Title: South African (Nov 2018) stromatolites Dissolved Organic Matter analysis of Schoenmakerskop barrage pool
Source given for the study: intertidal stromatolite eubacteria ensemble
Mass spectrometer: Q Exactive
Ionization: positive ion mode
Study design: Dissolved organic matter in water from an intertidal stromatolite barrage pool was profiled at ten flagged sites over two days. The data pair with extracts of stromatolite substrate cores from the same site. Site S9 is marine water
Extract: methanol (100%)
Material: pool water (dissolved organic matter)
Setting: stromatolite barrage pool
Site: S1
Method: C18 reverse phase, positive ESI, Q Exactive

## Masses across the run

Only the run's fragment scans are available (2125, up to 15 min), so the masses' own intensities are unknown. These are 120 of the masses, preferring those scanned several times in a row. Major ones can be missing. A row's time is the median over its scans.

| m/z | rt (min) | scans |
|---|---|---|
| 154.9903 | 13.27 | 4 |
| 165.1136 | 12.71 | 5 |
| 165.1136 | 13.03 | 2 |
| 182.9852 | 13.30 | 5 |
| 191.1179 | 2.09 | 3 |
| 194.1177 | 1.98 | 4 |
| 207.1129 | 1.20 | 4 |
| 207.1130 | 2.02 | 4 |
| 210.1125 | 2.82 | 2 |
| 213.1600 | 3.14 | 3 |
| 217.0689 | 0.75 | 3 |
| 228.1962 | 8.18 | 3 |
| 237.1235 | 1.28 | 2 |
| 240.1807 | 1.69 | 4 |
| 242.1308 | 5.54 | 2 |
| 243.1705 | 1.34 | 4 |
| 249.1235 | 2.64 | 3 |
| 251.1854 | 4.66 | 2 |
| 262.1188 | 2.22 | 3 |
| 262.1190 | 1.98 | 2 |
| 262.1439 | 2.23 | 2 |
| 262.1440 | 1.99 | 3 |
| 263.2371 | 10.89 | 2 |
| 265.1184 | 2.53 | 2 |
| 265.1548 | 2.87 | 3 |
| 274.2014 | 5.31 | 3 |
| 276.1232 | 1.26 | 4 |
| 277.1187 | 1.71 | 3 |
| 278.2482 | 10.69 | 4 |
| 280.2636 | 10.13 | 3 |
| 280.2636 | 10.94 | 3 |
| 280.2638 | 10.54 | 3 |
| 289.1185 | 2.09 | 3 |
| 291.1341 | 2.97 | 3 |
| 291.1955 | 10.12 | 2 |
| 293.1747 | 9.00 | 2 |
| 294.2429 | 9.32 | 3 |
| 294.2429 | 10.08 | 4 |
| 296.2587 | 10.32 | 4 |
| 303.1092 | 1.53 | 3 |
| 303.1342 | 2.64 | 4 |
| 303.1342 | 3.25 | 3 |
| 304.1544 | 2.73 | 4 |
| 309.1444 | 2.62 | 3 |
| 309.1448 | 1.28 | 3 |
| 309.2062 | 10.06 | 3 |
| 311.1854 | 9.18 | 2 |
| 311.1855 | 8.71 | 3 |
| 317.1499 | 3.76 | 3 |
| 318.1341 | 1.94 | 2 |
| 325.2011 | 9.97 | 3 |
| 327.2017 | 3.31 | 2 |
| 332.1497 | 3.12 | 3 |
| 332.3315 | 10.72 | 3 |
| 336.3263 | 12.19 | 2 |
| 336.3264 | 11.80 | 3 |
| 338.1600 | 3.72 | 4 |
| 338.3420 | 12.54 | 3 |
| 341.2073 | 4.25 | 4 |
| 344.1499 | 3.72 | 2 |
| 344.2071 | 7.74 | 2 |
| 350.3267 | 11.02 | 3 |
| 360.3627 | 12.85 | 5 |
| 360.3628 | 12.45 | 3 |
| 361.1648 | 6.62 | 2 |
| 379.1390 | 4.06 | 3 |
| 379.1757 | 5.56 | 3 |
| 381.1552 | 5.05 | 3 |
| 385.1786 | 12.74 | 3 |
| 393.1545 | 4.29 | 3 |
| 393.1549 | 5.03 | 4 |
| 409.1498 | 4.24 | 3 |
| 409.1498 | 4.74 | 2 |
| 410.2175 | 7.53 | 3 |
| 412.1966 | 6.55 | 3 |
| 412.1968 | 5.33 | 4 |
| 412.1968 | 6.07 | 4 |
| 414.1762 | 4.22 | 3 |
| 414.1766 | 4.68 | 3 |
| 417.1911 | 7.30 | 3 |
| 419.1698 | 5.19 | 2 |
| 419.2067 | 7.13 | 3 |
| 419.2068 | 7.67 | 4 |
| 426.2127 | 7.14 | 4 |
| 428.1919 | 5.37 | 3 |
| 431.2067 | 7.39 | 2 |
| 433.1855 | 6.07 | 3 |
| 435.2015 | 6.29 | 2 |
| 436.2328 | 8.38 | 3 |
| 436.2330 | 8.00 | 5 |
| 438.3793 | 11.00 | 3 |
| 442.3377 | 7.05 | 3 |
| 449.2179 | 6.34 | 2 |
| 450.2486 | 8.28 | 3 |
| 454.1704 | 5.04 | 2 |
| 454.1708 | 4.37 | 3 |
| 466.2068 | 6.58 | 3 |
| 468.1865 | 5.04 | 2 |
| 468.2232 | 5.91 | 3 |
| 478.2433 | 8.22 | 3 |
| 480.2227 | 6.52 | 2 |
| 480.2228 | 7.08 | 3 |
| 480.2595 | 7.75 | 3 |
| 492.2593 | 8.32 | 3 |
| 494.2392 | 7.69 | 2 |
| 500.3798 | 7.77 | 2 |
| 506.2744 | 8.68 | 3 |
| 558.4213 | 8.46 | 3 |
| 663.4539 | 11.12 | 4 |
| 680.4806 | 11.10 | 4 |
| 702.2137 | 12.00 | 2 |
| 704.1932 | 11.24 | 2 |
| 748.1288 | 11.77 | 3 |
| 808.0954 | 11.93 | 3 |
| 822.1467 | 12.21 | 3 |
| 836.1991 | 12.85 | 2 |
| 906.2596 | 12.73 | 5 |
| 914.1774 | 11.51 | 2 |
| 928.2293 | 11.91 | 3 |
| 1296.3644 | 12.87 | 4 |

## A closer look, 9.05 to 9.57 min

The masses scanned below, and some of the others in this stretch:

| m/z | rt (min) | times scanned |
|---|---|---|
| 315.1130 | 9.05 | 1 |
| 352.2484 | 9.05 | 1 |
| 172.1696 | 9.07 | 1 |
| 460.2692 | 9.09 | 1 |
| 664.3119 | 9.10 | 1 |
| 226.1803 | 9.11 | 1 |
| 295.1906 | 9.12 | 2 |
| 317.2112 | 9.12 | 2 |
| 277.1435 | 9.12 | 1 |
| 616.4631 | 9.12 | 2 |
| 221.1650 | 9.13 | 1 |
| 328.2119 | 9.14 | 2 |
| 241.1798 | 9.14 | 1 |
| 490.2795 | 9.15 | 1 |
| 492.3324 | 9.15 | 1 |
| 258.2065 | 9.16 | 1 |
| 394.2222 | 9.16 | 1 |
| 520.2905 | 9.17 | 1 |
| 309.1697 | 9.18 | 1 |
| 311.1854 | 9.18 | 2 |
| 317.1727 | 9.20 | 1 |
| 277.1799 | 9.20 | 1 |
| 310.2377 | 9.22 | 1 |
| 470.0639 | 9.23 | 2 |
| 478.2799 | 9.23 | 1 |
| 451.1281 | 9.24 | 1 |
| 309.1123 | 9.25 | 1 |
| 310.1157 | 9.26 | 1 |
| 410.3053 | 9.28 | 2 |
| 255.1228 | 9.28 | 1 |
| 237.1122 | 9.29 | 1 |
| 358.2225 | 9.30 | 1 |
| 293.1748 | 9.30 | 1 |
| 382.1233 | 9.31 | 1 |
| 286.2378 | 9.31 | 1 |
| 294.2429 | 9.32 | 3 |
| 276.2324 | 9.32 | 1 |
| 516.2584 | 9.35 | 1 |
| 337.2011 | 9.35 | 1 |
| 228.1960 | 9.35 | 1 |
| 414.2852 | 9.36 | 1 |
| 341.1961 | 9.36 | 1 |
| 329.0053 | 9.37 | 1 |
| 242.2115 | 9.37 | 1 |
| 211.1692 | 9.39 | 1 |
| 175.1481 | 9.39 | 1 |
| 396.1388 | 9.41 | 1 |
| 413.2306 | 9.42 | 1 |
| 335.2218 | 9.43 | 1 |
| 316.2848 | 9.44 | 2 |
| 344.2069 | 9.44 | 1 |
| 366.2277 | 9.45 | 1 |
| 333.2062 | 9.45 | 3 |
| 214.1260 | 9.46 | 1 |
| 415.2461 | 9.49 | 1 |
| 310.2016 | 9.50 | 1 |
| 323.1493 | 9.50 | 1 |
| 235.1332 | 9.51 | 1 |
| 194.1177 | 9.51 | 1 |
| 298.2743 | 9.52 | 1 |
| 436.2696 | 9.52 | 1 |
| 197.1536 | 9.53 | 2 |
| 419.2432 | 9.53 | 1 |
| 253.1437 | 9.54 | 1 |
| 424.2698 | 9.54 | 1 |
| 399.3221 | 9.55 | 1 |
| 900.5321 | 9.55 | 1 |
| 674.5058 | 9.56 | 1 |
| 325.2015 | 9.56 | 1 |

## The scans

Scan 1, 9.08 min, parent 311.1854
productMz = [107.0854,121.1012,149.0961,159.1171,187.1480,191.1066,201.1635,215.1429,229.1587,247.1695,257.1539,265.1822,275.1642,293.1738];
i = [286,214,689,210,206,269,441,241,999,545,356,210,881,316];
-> Composition C17H27O5+; not identified further. (p = 1.00).
Peak assignments: 293.1738 C17H25O4+ | 275.1642 C17H23O3+ | 257.1539 C17H21O2+ | 247.1695 C16H23O2+ | 229.1587 C16H21O+ | 215.1429 C15H19O+ | 201.1635 C15H21+ | 191.1066 C12H15O2+ | 187.1480 C14H19+ | 159.1171 C12H15+ | 149.0961 C10H13O+ | 121.1012 C9H13+ | 107.0854 C8H11+

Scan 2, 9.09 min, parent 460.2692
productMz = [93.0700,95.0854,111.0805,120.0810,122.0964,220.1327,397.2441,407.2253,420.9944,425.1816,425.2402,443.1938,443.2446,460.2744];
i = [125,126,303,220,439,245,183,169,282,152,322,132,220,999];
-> Small ions: 122.0964 C8H12N+, 120.0810 C8H10N+, 111.0805 C7H11O+, 95.0854 C7H11+, 93.0700 C7H9+. Often a marker: 120.0810 (phenylalanine immonium); isomers are possible.

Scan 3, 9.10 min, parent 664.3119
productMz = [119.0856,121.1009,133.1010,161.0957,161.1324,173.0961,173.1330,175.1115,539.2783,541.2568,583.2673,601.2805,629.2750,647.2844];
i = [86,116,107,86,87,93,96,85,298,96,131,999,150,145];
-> Best ion formula, uncertain: C37H46NO10+. (p = 0.66).
Peak assignments: 647.2844 C37H43O10+ | 629.2750 C37H41O9+ | 601.2805 C36H41O8+ | 583.2673 C36H39O7+ | 541.2568 C34H37O6+ | 539.2783 C35H39O5+ | 175.1115 C12H15O+ | 173.1330 C13H17+ | 173.0961 C12H13O+ | 161.1324 C12H17+ | 161.0957 C11H13O+ | 133.1010 C10H13+ | 121.1009 C9H13+ | 119.0856 C9H11+

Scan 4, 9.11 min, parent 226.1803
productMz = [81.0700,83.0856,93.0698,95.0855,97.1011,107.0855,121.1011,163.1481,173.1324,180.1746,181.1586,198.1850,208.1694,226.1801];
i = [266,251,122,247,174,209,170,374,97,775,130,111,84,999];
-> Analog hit: Brassylic acid | O=C(O)CCCCCCCCCCCC(=O)O | [M+H-H2O]+ | delta -0.9840 | +HN -O. 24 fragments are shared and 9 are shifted. Ion formula C13H24NO2+. Probably O replaced by NH (such as acid to amide); the site is not known. The link is tentative.
Peak assignments: 226.1801 precursor | 208.1694 C13H22NO+ | 181.1586 C12H21O+ | 180.1746 C12H22N+ | 173.1324 C13H17+ | 163.1481 C12H19+ | 121.1011 C9H13+ | 107.0855 C8H11+ | 97.1011 C7H13+ | 95.0855 C7H11+ | 93.0698 C7H9+ | 83.0856 C6H11+ | 81.0700 C6H9+

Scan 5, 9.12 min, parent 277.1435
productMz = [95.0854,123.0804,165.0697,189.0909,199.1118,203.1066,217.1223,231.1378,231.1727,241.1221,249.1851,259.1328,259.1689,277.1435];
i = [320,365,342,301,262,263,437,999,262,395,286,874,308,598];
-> Composition C16H21O4+; not identified further. (p = 0.99).
Peak assignments: 277.1435 precursor | 259.1328 C16H19O3+ | 241.1221 C16H17O2+ | 231.1378 C15H19O2+ | 217.1223 C14H17O2+ | 203.1066 C13H15O2+ | 199.1118 C14H15O+ | 189.0909 C12H13O2+ | 165.0697 C13H9+ | 123.0804 C8H11O+ | 95.0854 C7H11+

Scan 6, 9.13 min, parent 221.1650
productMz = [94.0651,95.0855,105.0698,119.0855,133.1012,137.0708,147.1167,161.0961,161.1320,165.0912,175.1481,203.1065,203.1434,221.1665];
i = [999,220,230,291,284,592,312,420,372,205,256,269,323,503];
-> Ranked ion formulas (unconfirmed): C13H21N2O+, score 0.65. The first would be C13H20N2O as [M+H]+. If C13H21N2O+: peaks explained: 161.1320 C12H17+, 161.0961 C11H13O+, 147.1167 C11H15+, 137.0708 C7H9N2O+, 133.1012 C10H13+, 119.0855 C9H11+, 105.0698 C8H9+, 95.0855 C7H11+, 94.0651 C6H8N+.

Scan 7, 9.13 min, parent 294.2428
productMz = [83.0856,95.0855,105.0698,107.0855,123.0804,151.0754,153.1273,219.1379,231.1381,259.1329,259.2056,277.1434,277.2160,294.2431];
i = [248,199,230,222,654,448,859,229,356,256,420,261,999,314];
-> Composition C18H32NO2+; not identified further. (p = 0.97).
Peak assignments: 294.2431 precursor | 277.2160 C18H29O2+ | 259.2056 C18H27O+ | 153.1273 C10H17O+ | 151.0754 C9H11O2+ | 123.0804 C8H11O+ | 107.0855 C8H11+ | 105.0698 C8H9+ | 95.0855 C7H11+ | 83.0856 C6H11+

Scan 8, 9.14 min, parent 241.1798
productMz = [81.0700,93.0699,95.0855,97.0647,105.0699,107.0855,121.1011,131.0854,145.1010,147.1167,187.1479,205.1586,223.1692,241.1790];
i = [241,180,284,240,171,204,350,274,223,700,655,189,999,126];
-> A weak lead: FA 14:2;O, C14H24O3, [M+H]+. (p = 0.51).
Peak assignments: 241.1790 precursor | 223.1692 C14H23O2+ | 205.1586 C14H21O+ | 187.1479 C14H19+ | 147.1167 C11H15+ | 145.1010 C11H13+ | 131.0854 C10H11+ | 121.1011 C9H13+ | 107.0855 C8H11+ | 105.0699 C8H9+ | 97.0647 C6H9O+ | 95.0855 C7H11+ | 93.0699 C7H9+ | 81.0700 C6H9+

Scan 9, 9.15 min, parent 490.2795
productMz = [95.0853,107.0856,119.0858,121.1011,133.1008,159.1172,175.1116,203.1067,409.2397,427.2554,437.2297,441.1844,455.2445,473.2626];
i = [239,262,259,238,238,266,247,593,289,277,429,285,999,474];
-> Best ion formula, uncertain: C27H40NO7+. A better scan would help confirm this. (p = 0.80).
Peak assignments: 427.2554 C22H37NO7+• | 203.1067 C13H15O2+ | 175.1116 C12H15O+ | 159.1172 C12H15+ | 133.1008 C10H13+ | 121.1011 C9H13+ | 119.0858 C9H11+ | 107.0856 C8H11+ | 95.0853 C7H11+

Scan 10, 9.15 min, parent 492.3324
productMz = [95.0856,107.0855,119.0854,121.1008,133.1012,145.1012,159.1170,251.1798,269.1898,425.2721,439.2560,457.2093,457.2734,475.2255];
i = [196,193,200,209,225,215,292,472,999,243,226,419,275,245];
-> Composition C28H46NO6+; not identified further. (p = 0.92).
Peak assignments: 269.1898 C19H25O+ | 251.1798 C19H23+ | 159.1170 C12H15+ | 145.1012 C11H13+ | 133.1012 C10H13+ | 121.1008 C9H13+ | 119.0854 C9H11+ | 107.0855 C8H11+ | 95.0856 C7H11+

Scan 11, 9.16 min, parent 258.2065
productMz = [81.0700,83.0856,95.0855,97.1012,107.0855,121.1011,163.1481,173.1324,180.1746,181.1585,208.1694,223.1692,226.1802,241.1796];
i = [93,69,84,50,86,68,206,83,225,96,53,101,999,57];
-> Elutes with scan 8, and the two masses fit one molecule, C14H24O3, as [M+H]+ there and [M+NH4]+ here. The ion is then C14H28NO3+.
Peak assignments: 241.1796 C14H25O3+ | 226.1802 C13H24NO2+ | 223.1692 C14H23O2+ | 208.1694 C13H22NO+ | 181.1585 C12H21O+ | 180.1746 C12H22N+ | 173.1324 C13H17+ | 163.1481 C12H19+ | 121.1011 C9H13+ | 107.0855 C8H11+ | 97.1012 C7H13+ | 95.0855 C7H11+ | 83.0856 C6H11+ | 81.0700 C6H9+

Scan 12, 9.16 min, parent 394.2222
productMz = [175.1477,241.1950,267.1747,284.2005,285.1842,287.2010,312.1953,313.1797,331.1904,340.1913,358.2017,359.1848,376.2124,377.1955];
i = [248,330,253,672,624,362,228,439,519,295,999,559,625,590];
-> Composition C21H32NO6+; not identified further. (p = 0.96).
Peak assignments: 377.1955 C21H29O6+ | 376.2124 C21H30NO5+ | 359.1848 C21H27O5+ | 358.2017 C21H28NO4+ | 340.1913 C21H26NO3+ | 331.1904 C20H27O4+ | 313.1797 C20H25O3+ | 312.1953 C20H26NO2+ | 287.2010 C19H27O2+ | 285.1842 C19H25O2+ | 284.2005 C19H26NO+ | 267.1747 C19H23O+ | 241.1950 C18H25+ | 175.1477 C13H19+

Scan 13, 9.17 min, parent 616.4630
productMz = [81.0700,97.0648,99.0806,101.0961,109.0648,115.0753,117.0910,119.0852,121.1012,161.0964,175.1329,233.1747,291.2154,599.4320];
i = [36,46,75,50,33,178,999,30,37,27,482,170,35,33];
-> PPG (10), CC(O)COC(C)COC(C)COC(C)COC(C)COC(C)COC(C)COC(C)COC(C)COC(C)CO or a close isomer (C30H62O11, [M+NH4]+). (p = 0.92). Likely class: Organooxygen compounds.
Peak assignments: 233.1747 C12H25O4+ | 175.1329 C9H19O3+ | 117.0910 C6H13O2+ | 115.0753 C6H11O2+ | 101.0961 C6H13O+ | 99.0806 C6H11O+ | 97.0648 C6H9O+
Ranked candidates for C30H62O11 [M+NH4]+: PPG (10), CC(O)COC(C)COC(C)COC(C)COC(C)COC(C)COC(C)COC(C)COC(C)COC(C)CO 0.47 | CC(O)COC(C)COC(C)COC(C)COC(C)COCC(C)OCC(C)OCC(C)OCC(C)OCC(C)O 0.10 | none of these 0.43

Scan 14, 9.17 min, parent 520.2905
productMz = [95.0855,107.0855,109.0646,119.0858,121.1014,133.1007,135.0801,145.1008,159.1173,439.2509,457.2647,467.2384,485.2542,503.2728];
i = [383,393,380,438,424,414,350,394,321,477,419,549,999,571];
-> Composition C28H42NO8+; not identified further. (p = 0.98).
Peak assignments: 485.2542 C28H37O7+ | 159.1173 C12H15+ | 145.1008 C11H13+ | 135.0801 C9H11O+ | 133.1007 C10H13+ | 121.1014 C9H13+ | 119.0858 C9H11+ | 109.0646 C7H9O+ | 107.0855 C8H11+ | 95.0855 C7H11+

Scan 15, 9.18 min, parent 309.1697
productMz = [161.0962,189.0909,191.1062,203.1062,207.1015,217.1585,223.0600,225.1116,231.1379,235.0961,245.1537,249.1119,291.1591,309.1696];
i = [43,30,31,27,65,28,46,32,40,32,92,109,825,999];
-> Likely formula C17H24O5 ([M+H]+, ion C17H25O5+). (p = 0.98).
Peak assignments: 309.1696 precursor | 291.1591 C17H23O4+ | 249.1119 C14H17O4+ | 245.1537 C16H21O2+ | 231.1379 C15H19O2+ | 223.0600 C11H11O5+ | 207.1015 C12H15O3+ | 161.0962 C11H13O+

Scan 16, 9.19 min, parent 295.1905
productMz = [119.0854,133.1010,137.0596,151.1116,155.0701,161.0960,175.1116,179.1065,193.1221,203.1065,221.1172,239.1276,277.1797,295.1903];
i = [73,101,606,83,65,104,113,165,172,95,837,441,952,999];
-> Composition C17H27O4+; not identified further. (p = 0.99).
Peak assignments: 295.1903 precursor | 277.1797 C17H25O3+ | 239.1276 C13H19O4+ | 221.1172 C13H17O3+ | 193.1221 C12H17O2+ | 179.1065 C11H15O2+ | 175.1116 C12H15O+ | 161.0960 C11H13O+ | 155.0701 C8H11O3+ | 151.1116 C10H15O+ | 137.0596 C8H9O2+ | 133.1010 C10H13+ | 119.0854 C9H11+

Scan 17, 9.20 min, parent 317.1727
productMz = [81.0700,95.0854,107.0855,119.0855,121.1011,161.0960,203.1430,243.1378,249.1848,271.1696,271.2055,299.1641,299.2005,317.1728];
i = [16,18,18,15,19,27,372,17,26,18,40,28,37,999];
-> Composition C17H26NaO4+; not identified further. This ion alone may not settle the call. (p = 0.96).
Peak assignments: 317.1728 precursor | 249.1848 C16H25O2+ | 243.1378 C16H19O2+ | 203.1430 C14H19O+ | 161.0960 C11H13O+ | 121.1011 C9H13+ | 119.0855 C9H11+ | 107.0855 C8H11+ | 95.0854 C7H11+ | 81.0700 C6H9+

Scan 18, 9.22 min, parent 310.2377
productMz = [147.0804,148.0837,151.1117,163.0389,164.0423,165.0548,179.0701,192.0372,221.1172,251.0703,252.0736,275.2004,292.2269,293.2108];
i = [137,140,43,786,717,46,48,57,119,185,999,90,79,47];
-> Best ion formula, uncertain: C18H32NO3+. Much of the strong signal is not assigned to this ion.

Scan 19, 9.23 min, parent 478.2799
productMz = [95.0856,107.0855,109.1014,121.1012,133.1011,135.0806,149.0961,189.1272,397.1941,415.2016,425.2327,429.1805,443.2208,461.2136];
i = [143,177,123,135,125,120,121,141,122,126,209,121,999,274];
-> Best ion formula, uncertain: C26H40NO7+. (p = 0.60).
Peak assignments: 425.2327 C26H33O5+ | 189.1272 C13H17O+ | 149.0961 C10H13O+ | 135.0806 C9H11O+ | 133.1011 C10H13+ | 121.1012 C9H13+ | 109.1014 C8H13+ | 107.0855 C8H11+ | 95.0856 C7H11+

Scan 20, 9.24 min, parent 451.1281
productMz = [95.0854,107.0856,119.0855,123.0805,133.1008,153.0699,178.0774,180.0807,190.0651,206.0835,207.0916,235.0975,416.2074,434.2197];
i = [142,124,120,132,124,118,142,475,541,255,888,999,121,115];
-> Best ion formula, uncertain: C22H20ClN6O3+. (p = 0.56).
Peak assignments: 235.0975 C14H11N4+ | 207.0916 C14H11N2+ | 206.0835 C14H10N2+• | 190.0651 C14H8N+ | 180.0807 C13H10N+ | 178.0774 C14H10+• | 153.0699 C12H9+ | 133.1008 C10H13+ | 123.0805 C8H11O+ | 119.0855 C9H11+ | 107.0856 C8H11+ | 95.0854 C7H11+

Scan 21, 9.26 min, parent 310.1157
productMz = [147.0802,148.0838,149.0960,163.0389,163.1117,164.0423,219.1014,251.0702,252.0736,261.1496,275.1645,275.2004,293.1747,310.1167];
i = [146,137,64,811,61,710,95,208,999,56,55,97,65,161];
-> Best ion formula, uncertain: C19H17O4+. The selected precursor is its M+1 isotope peak.

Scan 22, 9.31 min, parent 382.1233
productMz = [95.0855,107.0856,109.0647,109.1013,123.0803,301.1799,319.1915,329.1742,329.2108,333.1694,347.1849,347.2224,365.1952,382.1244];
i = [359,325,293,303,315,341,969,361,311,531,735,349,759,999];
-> Best ion formula, uncertain: C17H21FN3O4S+. A better scan would help confirm this. (p = 0.85).
Peak assignments: 382.1244 precursor | 123.0803 C8H11O+ | 109.1013 C8H13+ | 109.0647 C7H9O+ | 107.0856 C8H11+ | 95.0855 C7H11+

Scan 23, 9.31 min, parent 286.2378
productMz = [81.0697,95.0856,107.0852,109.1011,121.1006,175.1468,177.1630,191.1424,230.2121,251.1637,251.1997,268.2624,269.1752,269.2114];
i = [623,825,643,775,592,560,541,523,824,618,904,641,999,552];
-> Best ion formula, uncertain: C16H32NO3+. (p = 0.82).
Peak assignments: 269.2114 C16H29O3+ | 251.1997 C16H27O2+ | 230.2121 C13H28NO2+ | 191.1424 C13H19O+ | 177.1630 C13H21+ | 121.1006 C9H13+ | 109.1011 C8H13+ | 107.0852 C8H11+ | 95.0856 C7H11+ | 81.0697 C6H9+

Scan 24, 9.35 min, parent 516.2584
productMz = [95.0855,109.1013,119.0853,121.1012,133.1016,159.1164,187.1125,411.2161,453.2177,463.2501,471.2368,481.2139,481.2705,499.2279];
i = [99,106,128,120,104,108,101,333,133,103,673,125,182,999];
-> Losses from the precursor: CH3NO to 471.2368. Small ions: 159.1164 C12H15+, 133.1016 C10H13+, 121.1012 C9H13+, 119.0853 C9H11+, 109.1013 C8H13+, 95.0855 C7H11+.

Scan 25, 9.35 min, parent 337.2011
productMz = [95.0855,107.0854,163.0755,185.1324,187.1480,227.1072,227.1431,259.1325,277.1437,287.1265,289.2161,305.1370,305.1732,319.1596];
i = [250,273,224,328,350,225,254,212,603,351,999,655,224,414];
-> Best ion formula, uncertain: C19H29O5+. (p = 0.80).
Peak assignments: 277.1437 C16H21O4+ | 259.1325 C16H19O3+ | 227.1431 C16H19O+ | 187.1480 C14H19+ | 185.1324 C14H17+ | 163.0755 C10H11O2+ | 107.0854 C8H11+ | 95.0855 C7H11+

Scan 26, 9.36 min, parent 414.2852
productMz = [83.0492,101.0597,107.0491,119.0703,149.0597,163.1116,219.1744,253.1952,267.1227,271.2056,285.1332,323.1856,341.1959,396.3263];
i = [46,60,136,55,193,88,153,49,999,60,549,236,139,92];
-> Composition C22H40NO6+; not identified further.

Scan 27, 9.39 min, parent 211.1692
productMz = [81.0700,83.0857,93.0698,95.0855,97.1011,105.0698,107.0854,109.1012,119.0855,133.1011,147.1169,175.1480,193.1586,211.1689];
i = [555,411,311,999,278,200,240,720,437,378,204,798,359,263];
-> Probably FA 13:1;O, C13H24O3, as [M+H-H2O]+. (p = 0.72).
Peak assignments: 211.1689 precursor | 193.1586 C13H21O+ | 175.1480 C13H19+ | 147.1169 C11H15+ | 133.1011 C10H13+ | 109.1012 C8H13+ | 107.0854 C8H11+ | 105.0698 C8H9+ | 97.1011 C7H13+ | 95.0855 C7H11+ | 93.0698 C7H9+ | 83.0857 C6H11+ | 81.0700 C6H9+

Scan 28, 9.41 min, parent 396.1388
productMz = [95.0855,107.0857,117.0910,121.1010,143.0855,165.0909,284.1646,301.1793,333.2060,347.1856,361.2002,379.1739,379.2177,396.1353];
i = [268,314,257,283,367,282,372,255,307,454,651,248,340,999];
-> Small ions: 143.0855 C11H11+, 121.1010 C9H13+, 117.0910 C6H13O2+, 107.0857 C8H11+, 95.0855 C7H11+.

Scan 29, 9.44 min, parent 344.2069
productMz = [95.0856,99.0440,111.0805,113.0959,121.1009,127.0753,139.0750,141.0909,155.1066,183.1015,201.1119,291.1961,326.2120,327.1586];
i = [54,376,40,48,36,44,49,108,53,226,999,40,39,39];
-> Composition C17H30NO6+; not identified further. A better scan would help confirm this. (p = 0.93).
Peak assignments: 201.1119 C10H17O4+ | 183.1015 C10H15O3+ | 155.1066 C9H15O2+ | 141.0909 C8H13O2+ | 139.0750 C8H11O2+ | 127.0753 C7H11O2+ | 113.0959 C7H13O+ | 99.0440 C5H7O2+ | 95.0856 C7H11+

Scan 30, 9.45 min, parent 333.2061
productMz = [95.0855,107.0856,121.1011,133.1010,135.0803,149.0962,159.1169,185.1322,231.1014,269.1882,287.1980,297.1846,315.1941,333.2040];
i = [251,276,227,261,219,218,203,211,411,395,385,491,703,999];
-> Losses from the precursor: 2 H2O to 297.1846. Small ions: 159.1169 C12H15+, 149.0962 C10H13O+, 135.0803 C9H11O+, 133.1010 C10H13+, 121.1011 C9H13+, 107.0856 C8H11+, 95.0855 C7H11+.

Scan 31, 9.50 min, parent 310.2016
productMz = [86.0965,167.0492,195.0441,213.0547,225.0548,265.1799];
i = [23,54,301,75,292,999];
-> Best ion formula, uncertain: C17H28NO4+. (p = 0.79).
Peak assignments: 265.1799 C16H25O3+ | 167.0492 C12H7O+

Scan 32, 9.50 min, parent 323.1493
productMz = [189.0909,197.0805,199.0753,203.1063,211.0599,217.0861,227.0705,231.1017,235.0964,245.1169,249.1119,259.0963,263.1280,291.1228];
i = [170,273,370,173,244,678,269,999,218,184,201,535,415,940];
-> Tentatively COC(=O)CCC(C)=CCC1=C(C)C(=O)C(OC)=C(OC)C1=O or a related isomer (C17H22O6, [M+H]+). (p = 0.51).
Peak assignments: 291.1228 C16H19O5+ | 263.1280 C15H19O4+ | 259.0963 C15H15O4+ | 249.1119 C14H17O4+ | 245.1169 C15H17O3+ | 235.0964 C13H15O4+ | 231.1017 C14H15O3+ | 227.0705 C14H11O3+ | 217.0861 C13H13O3+ | 211.0599 C10H11O5+ | 203.1063 C13H15O2+ | 197.0805 C10H13O4+ | 189.0909 C12H13O2+
Ranked candidates for C17H22O6 [M+H]+: COC(=O)CCC(C)=CCC1=C(C)C(=O)C(OC)=C(OC)C1=O 0.35 | COC(=O)C1CCC(C2=C(C)C(=O)C(OC)=C(OC)C2=O)CC1 0.03 | none of these 0.62

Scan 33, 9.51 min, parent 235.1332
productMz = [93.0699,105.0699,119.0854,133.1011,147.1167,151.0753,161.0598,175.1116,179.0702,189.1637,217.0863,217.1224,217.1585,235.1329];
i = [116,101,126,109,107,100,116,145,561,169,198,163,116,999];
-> Likely formula C14H18O3 ([M+H]+, ion C14H19O3+). (p = 0.72).
Peak assignments: 235.1329 precursor | 217.1224 C14H17O2+ | 179.0702 C10H11O3+ | 175.1116 C12H15O+ | 161.0598 C10H9O2+ | 151.0753 C9H11O2+ | 147.1167 C11H15+ | 133.1011 C10H13+ | 119.0854 C9H11+ | 105.0699 C8H9+ | 93.0699 C7H9+

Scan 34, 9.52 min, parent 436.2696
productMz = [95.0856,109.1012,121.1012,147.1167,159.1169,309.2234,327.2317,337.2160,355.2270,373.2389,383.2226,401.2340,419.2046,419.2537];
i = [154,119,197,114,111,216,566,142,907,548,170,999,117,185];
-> Likely formula C24H34O6 ([M+NH4]+, ion C24H38NO6+). (p = 0.96).
Peak assignments: 383.2226 C24H31O4+ | 355.2270 C23H31O3+ | 337.2160 C23H29O2+ | 327.2317 C22H31O2+ | 159.1169 C12H15+ | 147.1167 C11H15+ | 121.1012 C9H13+ | 109.1012 C8H13+ | 95.0856 C7H11+
Ranked candidates for C24H34O6 [M+NH4]+: CC(C)C1=CC23CCC4C(C)(C(=O)O)CCCC4(C)C2CC1C(C(=O)O)C3C(=O)O 0.36 | CC(C)C1=CC23CCC4C(C)(C(=O)O)CCCC4(C)C2CC1C(OC=O)C3C(=O)O 0.06 | CC(C)C12C=C3C(CC4C(C)(C(=O)O)CCCC4(C)C3CC1)C(C(=O)O)C2C(=O)O 0.04 | none of these 0.54

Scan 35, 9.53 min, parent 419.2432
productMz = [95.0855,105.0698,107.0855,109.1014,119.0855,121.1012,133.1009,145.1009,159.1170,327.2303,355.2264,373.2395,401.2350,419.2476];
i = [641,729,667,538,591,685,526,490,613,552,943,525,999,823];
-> Appears at about the same time as scan 34, and the two masses fit one molecule, C24H34O6, as [M+NH4]+ there and [M+H]+ here. That would make the ion C24H35O6+.
Peak assignments: 419.2476 precursor | 355.2264 C23H31O3+ | 159.1170 C12H15+ | 145.1009 C11H13+ | 133.1009 C10H13+ | 121.1012 C9H13+ | 119.0855 C9H11+ | 109.1014 C8H13+ | 107.0855 C8H11+ | 105.0698 C8H9+ | 95.0855 C7H11+
Ranked candidates for C24H34O6 [M+H]+: CC(C)C1=CC23CCC4C(C)(C(=O)O)CCCC4(C)C2CC1C(C(=O)O)C3C(=O)O 0.26 | CC(C)C1=CC23CCC4C(C)(C(=O)O)CCCC4(C)C2CC1C(OC=O)C3C(=O)O 0.17 | CC(C)C1=CC23CCC4C(C)(C(=O)O)CCCC4(C)C2CC1C(OC=O)C3OC=O 0.05 | none of these 0.52

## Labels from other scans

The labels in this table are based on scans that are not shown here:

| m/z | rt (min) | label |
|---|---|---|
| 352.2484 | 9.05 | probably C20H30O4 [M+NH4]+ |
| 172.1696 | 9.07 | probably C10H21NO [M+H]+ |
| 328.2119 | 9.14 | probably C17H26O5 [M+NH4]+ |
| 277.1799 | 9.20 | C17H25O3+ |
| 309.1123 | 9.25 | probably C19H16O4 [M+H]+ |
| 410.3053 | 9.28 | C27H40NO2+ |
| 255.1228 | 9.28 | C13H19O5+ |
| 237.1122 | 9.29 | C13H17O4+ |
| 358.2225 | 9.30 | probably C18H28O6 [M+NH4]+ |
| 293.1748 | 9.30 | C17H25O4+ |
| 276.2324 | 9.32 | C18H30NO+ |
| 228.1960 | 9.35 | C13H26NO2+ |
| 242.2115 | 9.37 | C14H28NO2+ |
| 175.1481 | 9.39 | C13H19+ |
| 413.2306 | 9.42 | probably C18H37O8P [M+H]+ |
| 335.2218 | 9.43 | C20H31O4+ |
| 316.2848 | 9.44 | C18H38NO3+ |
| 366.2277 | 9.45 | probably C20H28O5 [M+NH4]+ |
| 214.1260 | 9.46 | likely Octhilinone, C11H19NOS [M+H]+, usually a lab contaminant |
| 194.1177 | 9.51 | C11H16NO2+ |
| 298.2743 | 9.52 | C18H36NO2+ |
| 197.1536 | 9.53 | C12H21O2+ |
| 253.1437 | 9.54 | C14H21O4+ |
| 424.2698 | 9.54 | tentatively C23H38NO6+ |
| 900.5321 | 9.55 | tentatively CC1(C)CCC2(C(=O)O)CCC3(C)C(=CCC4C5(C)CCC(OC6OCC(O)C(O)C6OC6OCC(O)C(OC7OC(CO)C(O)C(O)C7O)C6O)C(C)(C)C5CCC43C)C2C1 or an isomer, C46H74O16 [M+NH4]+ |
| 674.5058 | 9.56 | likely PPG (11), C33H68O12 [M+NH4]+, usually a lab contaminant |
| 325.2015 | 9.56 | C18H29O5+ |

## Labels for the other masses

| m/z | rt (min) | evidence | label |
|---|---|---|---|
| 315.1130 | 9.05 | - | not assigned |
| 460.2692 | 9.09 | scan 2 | not assigned |
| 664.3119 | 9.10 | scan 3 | tentatively C37H46NO10+ |
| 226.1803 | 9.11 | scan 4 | C13H24NO2+ |
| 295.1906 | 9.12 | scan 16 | C17H27O4+ |
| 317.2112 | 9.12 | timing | probably [M+H-H2O]+ of the molecule that gives 352.2484 (C20H30O4) |
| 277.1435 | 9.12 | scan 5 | C16H21O4+ |
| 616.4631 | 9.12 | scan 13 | PPG (10) or an isomer, C30H62O11 [M+NH4]+, usually a lab contaminant |
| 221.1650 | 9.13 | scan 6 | not assigned |
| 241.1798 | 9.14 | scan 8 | tentatively FA 14:2;O, C14H24O3 [M+H]+ |
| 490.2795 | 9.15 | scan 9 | tentatively C27H40NO7+ |
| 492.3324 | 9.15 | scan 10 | C28H46NO6+ |
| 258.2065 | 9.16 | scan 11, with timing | probably [M+NH4]+ of the molecule that gives 241.1798 (tentatively FA 14:2;O) |
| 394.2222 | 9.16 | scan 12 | C21H32NO6+ |
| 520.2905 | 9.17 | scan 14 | C28H42NO8+ |
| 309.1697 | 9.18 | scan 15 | probably C17H24O5 [M+H]+ |
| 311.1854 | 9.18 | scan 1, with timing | probably [M+H]+ of the molecule that gives 328.2119 (C17H26O5) |
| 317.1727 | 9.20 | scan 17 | probably C17H26NaO4+ |
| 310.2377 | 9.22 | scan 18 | tentatively C18H32NO3+ (the spectrum may be mixed) |
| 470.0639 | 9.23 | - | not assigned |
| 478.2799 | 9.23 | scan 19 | tentatively C26H40NO7+ |
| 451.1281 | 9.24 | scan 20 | tentatively C22H20ClN6O3+ |
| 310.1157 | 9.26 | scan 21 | perhaps an isotope peak of C19H17O4+ |
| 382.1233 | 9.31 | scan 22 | tentatively C17H21FN3O4S+ |
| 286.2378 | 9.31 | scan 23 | tentatively C16H32NO3+ |
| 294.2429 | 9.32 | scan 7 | C18H32NO2+ |
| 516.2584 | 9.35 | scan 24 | not assigned |
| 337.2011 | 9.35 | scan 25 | tentatively C19H29O5+ |
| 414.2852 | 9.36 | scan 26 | probably C22H40NO6+ |
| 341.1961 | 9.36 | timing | probably [M+H]+ of the molecule that gives 358.2225 (C18H28O6) |
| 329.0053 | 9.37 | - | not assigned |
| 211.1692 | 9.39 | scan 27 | likely FA 13:1;O, C13H24O3 [M+H-H2O]+ |
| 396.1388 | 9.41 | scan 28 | not assigned |
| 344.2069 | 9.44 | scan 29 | probably C17H30NO6+ |
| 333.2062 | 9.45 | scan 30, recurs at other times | not assigned (perhaps background, or a peak's tail) |
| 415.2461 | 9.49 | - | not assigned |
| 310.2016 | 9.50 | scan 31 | tentatively C17H28NO4+ |
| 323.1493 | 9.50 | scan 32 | tentatively COC(=O)CCC(C)=CCC1=C(C)C(=O)C(OC)=C(OC)C1=O or an isomer, C17H22O6 [M+H]+ |
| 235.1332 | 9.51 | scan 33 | probably C14H18O3 [M+H]+ |
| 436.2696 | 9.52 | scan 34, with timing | probably [M+NH4]+ of the molecule that gives 419.2432 (C24H34O6) |
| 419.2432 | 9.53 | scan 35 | probably C24H34O6 [M+H]+ |
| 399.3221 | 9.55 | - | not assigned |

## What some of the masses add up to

- At 9.05 min, 2 masses probably come from one molecule, C20H30O4: 352.2484 [M+NH4]+ and 317.2112 [M+H-H2O]+.
- At 9.14 min, 2 masses probably come from one molecule, C17H26O5: 328.2119 [M+NH4]+ and 311.1854 [M+H]+.
- At 9.14 min, 2 masses probably come from one molecule, tentatively FA 14:2;O (C14H24O3): 241.1798 [M+H]+ and 258.2065 [M+NH4]+.
- At 9.30 min, 2 masses probably come from one molecule, C18H28O6: 358.2225 [M+NH4]+ and 341.1961 [M+H]+.
- At 9.53 min, 2 masses probably come from one molecule, C24H34O6: 419.2432 [M+H]+ and 436.2696 [M+NH4]+.